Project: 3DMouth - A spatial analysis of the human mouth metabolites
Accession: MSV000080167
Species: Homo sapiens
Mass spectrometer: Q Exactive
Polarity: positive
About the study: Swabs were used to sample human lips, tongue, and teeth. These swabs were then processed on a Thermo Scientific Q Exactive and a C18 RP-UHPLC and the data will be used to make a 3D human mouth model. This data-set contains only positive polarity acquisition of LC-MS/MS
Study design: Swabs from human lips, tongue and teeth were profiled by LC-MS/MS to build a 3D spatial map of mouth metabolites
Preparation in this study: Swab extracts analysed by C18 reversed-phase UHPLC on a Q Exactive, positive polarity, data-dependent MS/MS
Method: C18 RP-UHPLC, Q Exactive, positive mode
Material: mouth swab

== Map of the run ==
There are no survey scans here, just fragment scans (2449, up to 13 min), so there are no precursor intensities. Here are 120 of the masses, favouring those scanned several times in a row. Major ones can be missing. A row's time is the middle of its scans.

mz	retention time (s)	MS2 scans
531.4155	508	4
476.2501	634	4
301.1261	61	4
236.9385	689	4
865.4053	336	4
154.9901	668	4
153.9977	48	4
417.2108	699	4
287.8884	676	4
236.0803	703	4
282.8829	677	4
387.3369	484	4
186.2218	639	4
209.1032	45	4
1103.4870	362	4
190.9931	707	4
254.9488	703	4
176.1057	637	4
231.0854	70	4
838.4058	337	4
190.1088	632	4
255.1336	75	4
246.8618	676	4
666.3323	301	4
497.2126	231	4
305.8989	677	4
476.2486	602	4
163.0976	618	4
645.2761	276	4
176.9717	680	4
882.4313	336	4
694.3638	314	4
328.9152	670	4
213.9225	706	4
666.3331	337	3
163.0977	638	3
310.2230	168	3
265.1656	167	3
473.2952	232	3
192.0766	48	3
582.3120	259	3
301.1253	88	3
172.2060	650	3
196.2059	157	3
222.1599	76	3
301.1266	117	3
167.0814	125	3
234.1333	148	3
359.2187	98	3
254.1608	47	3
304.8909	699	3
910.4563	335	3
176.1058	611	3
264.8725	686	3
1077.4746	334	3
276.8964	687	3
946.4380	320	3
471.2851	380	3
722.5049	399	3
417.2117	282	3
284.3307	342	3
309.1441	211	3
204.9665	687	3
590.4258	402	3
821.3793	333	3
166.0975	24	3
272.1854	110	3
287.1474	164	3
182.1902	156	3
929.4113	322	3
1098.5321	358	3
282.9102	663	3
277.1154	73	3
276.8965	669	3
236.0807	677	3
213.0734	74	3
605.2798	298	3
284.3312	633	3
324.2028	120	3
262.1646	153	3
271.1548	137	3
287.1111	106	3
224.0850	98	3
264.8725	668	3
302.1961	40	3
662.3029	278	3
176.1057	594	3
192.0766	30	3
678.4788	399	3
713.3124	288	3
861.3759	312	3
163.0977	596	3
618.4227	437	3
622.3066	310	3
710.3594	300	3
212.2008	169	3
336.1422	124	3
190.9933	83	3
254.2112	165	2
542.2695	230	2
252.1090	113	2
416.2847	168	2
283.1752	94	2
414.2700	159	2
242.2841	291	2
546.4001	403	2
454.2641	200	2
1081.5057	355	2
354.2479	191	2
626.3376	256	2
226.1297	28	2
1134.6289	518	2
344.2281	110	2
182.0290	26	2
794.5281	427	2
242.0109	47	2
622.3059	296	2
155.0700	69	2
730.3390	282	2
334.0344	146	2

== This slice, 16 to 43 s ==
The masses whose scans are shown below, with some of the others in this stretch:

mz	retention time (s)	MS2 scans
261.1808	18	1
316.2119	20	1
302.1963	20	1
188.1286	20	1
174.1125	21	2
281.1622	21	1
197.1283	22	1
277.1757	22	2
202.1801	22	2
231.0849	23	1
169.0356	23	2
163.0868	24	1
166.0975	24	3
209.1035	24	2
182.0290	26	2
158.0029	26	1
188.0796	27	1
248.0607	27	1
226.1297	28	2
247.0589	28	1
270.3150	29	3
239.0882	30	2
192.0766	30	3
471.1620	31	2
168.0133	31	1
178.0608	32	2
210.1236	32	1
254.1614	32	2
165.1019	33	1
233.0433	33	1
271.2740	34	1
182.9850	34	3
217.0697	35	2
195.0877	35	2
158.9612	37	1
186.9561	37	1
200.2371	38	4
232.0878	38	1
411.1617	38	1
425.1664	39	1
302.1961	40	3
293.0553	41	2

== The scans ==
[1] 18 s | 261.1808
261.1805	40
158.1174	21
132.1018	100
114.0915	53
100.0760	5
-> Ion formula probably C12H25N2O4+.
Assigned peaks:
261.1805: C12H25N2O4+ (precursor)
158.1174: C8H16NO2+
132.1018: C6H14NO2+
114.0915: C6H12NO+
100.0760: C5H10NO+

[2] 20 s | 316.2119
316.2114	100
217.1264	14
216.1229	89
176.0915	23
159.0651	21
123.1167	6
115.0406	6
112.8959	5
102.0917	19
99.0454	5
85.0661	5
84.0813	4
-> [M+H]+ of C16H29NO5; best candidate, uncertain: COC(=O)CCC(=O)OCCN1C(C)(C)CC(O)CC1(C)C.
Assigned peaks:
316.2114: C16H30NO5+ (precursor)
216.1229: C10H18NO4+
176.0915: C7H14NO4+
159.0651: C7H11O4+
123.1167: C9H15+
115.0406: C5H7O3+
102.0917: C5H12NO+
99.0454: C5H7O2+
85.0661: C5H9O+
84.0813: C5H10N+
Candidates for C16H29NO5 [M+H]+, with the chance of each:
0.64 COC(=O)CCC(=O)OCCN1C(C)(C)CC(O)CC1(C)C
0.06 C=C(CC(=O)OC)OOCCN1C(C)(C)CC(O)CC1(C)C
0.03 COC(=O)CCC(=O)OCCN1C(C)(C)CCC(O)C1(C)C
0.27 other

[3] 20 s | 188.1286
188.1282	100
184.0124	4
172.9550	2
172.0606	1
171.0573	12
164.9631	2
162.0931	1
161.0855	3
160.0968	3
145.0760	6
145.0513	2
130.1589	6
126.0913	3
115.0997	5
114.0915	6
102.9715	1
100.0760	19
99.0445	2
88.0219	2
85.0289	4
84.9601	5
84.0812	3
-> Ion formula probably C9H18NO3+.
Assigned peaks:
188.1282: C9H18NO3+ (precursor)
160.0968: C7H14NO3+ (loss of C2H4)
126.0913: C7H12NO+ (loss of C2H6O2)
114.0915: C6H12NO+ (loss of C3H6O2)
100.0760: C5H10NO+ (loss of C4H8O2)
99.0445: C5H7O2+ (loss of C4H11NO)
85.0289: C4H5O2+
84.0812: C5H10N+

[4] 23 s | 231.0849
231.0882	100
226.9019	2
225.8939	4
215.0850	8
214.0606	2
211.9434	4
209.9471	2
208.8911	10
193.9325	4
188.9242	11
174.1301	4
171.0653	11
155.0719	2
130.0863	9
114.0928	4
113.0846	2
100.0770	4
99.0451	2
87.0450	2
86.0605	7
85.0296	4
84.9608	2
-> Ion formula probably C9H12N4NaO2+. This spectrum alone may not be enough to confirm it.

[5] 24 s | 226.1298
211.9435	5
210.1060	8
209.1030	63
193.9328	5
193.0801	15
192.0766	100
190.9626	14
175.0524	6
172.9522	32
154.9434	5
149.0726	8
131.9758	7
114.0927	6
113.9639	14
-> Ion formula probably C9H16N5O2+. This ion alone may not settle the call. Much of the strong signal is not assigned to this ion.

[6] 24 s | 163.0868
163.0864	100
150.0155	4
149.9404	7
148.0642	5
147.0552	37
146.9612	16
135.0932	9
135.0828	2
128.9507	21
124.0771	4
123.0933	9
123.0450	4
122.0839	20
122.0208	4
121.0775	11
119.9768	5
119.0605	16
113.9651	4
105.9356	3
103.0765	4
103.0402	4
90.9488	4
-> C9H11N2O+; most likely C9H10N2O as [M+H]+. No structure assigned.
Assigned peaks:
163.0864: C9H11N2O+ (precursor)
147.0552: C8H7N2O+ (loss of CH4)
135.0932: C8H11N2+ (loss of CO)
124.0771: C7H10NO+ (loss of C2HN)
121.0775: C7H9N2+ (loss of C2H2O)
119.0605: C7H7N2+ (loss of C2H4O)

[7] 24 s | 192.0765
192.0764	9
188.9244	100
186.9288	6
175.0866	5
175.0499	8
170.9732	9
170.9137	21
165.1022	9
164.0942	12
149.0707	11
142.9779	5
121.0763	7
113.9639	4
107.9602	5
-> The ion is C9H10N3O2+. This scan alone may not settle the call. Much of the strong signal is not assigned to this ion.

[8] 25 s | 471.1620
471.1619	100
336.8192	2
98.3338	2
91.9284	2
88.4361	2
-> Ion formula probably C20H32KO10+. This ion alone may not settle the call.

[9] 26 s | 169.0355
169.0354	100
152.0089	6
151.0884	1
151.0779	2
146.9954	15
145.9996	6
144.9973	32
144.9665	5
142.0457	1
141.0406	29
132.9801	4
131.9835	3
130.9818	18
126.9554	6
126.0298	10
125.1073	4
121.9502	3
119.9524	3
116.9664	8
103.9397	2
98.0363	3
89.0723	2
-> The ion is C5H5N4O3+.

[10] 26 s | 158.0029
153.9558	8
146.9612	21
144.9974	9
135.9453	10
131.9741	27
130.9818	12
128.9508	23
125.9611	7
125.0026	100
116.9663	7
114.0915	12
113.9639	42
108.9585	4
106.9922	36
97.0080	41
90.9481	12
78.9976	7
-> Reads as inorganic or metal-containing ion.

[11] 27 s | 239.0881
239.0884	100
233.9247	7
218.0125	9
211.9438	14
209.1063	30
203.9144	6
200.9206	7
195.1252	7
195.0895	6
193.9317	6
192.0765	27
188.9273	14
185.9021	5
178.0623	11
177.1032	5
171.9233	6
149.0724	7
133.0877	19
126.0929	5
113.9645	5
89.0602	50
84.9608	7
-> Ion formula probably C10H16NaO5+. This ion alone may not settle the call.

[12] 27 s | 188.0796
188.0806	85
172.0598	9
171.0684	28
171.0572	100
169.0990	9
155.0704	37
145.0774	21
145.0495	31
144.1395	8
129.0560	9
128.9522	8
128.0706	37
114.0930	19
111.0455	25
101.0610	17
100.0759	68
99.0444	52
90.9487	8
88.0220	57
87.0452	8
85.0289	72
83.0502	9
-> Ion formula probably C8H11N3NaO+. This ion alone may not settle the call.

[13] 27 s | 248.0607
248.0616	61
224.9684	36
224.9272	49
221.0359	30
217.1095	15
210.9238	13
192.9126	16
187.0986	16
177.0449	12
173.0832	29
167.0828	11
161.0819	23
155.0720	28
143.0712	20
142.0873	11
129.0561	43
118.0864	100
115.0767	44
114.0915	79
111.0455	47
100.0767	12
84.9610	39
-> Small ions: 118.0864 C5H12NO2+, 115.0767 C6H11O2+, 111.0455 C6H7O2+. No confident formula. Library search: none.

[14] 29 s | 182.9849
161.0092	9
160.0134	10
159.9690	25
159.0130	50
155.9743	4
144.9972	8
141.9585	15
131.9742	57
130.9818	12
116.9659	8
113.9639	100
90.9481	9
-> Reads as inorganic or metal-containing ion.

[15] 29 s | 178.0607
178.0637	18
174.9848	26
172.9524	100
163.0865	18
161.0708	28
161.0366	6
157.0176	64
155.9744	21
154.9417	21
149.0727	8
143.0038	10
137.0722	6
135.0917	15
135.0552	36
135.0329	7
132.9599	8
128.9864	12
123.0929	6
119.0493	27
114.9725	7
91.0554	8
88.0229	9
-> C8H8N3O2+; most likely C8H7N3O2 as [M+H]+. No structure assigned. Much of the strong signal is not assigned to this ion.

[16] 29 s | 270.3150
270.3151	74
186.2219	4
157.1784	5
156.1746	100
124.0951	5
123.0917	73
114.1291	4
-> Ion formula probably C18H40N+.
Assigned peaks:
270.3151: C18H40N+ (precursor)
186.2219: C12H28N+ (loss of C6H12)
156.1746: C10H22N+
114.1291: C7H16N+
Candidates for C18H40N [M]+, with the chance of each:
0.27 dihexyl(dipropyl)azanium, CCCCCC[N+](CCC)(CCC)CCCCCC
0.73 other

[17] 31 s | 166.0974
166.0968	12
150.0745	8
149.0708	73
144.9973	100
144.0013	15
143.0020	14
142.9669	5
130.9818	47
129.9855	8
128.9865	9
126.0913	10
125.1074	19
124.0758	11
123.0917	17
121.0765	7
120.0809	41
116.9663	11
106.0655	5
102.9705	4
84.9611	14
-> C8H12N3O+; most likely C8H11N3O as [M+H]+. No structure assigned. Much of the strong signal is not assigned to this ion.

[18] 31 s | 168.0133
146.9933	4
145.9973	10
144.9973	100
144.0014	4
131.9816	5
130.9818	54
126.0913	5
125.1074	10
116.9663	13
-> Reads as inorganic or metal-containing ion. This scan alone may not settle the call.

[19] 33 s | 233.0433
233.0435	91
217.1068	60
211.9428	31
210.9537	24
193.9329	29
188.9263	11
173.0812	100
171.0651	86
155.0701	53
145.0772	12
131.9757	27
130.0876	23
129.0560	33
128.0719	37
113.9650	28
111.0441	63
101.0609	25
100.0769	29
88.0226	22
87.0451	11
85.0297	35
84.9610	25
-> Ion formula probably C12H9O5+. This spectrum alone may not be enough to confirm it. Much of the strong signal is not assigned to this ion.

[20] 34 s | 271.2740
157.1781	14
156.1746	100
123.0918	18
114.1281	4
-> C16H35N2O+; most likely C16H34N2O as [M+H]+. No structure assigned. Likely class: Carboxylic acids and derivatives.
Assigned peaks:
156.1746: C10H22N+
114.1281: C7H16N+

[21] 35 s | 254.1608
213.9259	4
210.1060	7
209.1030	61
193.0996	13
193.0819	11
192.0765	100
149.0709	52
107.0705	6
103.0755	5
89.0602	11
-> Ion formula probably C10H24NO6+. This spectrum alone may not be enough to confirm it. Much of the strong signal is not assigned to this ion.

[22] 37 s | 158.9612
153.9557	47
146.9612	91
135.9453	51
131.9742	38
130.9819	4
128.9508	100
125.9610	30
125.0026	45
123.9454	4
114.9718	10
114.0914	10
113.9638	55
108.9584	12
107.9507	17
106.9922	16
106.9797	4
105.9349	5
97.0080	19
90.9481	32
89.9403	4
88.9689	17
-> Reads as inorganic or metal-containing ion.

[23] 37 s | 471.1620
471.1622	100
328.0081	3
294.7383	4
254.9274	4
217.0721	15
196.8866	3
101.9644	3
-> Ion formula probably C20H32KO10+. This ion alone may not settle the call.

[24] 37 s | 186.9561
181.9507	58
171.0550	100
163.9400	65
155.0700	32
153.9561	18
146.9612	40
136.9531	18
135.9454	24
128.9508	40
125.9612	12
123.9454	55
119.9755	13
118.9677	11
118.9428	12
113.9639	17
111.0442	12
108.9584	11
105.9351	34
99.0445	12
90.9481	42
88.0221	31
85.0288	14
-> Reads as inorganic or metal-containing ion.

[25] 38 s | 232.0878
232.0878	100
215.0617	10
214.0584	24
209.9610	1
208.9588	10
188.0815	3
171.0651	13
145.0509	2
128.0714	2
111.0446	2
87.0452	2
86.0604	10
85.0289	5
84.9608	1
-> Small ions: 87.0452 C4H7O2+. No confident formula. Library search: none.

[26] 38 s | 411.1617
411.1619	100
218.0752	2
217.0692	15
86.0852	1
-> Ion formula probably C18H28NaO9+. This ion alone may not settle the call.
Assigned peaks:
411.1619: C18H28NaO9+ (precursor)
217.0692: C7H14NaO6+

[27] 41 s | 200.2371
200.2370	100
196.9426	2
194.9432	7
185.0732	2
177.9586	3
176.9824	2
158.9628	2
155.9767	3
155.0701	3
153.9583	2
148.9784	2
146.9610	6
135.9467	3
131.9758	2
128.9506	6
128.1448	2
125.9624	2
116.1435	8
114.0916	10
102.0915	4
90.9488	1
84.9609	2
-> Ion formula probably C13H30N+. This scan alone may not settle the call.

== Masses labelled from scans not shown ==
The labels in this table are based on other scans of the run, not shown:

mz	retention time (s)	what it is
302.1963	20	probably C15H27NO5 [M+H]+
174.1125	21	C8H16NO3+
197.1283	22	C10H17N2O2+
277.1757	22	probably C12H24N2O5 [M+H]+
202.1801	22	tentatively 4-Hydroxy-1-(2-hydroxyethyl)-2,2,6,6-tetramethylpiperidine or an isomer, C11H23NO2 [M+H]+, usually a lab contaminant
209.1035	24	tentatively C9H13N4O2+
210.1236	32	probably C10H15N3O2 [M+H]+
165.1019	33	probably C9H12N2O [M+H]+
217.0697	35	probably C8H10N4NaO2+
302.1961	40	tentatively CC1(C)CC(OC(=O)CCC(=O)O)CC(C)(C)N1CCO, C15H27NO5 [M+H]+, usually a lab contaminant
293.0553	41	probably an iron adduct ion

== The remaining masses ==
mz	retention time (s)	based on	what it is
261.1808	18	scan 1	tentatively C12H25N2O4+
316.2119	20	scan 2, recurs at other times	tentatively COC(=O)CCC(=O)OCCN1C(C)(C)CC(O)CC1(C)C, C16H29NO5 [M+H]+, usually a lab contaminant (perhaps background, or a peak's tail)
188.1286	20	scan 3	tentatively C9H18NO3+
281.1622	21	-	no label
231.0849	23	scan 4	tentatively C9H12N4NaO2+
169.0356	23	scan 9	probably C5H5N4O3+
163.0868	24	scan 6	probably C9H10N2O [M+H]+
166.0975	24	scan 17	probably C8H11N3O [M+H]+ (the spectrum may be mixed)
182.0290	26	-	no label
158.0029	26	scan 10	probably an inorganic or metal-containing ion
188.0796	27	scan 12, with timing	probably [M+Na]+ of the molecule that gives 166.0975 (C8H11N3O)
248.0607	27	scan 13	no label
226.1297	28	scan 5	tentatively C9H16N5O2+ (the spectrum may be mixed)
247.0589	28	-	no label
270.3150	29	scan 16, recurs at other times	tentatively C18H40N+ (perhaps background, or a peak's tail)
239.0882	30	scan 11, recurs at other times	tentatively C10H16NaO5+ (perhaps background, or a peak's tail)
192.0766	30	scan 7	probably C9H10N3O2+ (the spectrum may be mixed)
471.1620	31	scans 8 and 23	tentatively C20H32KO10+
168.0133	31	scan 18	probably an inorganic or metal-containing ion
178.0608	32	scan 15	probably C8H7N3O2 [M+H]+ (the spectrum may be mixed)
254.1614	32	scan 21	tentatively C10H24NO6+ (the spectrum may be mixed)
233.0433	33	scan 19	tentatively C12H9O5+ (the spectrum may be mixed)
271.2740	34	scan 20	probably C16H34N2O [M+H]+
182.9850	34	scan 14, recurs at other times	probably an inorganic or metal-containing ion (perhaps background, or a peak's tail)
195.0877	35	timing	probably [M+NH4]+ of the molecule that gives 178.0608 (C8H7N3O2)
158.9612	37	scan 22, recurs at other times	probably an inorganic or metal-containing ion (perhaps background, or a peak's tail)
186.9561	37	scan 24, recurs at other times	probably an inorganic or metal-containing ion (perhaps background, or a peak's tail)
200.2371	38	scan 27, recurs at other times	tentatively C13H30N+ (perhaps background, or a peak's tail)
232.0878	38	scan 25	no label
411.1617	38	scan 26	tentatively C18H28NaO9+
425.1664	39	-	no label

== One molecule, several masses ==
- At 24 s, 2 masses probably come from one molecule, C8H11N3O: 166.0975 [M+H]+ and 188.0796 [M+Na]+.
- At 32 s, 2 masses probably come from one molecule, C8H7N3O2: 178.0608 [M+H]+ and 195.0877 [M+NH4]+.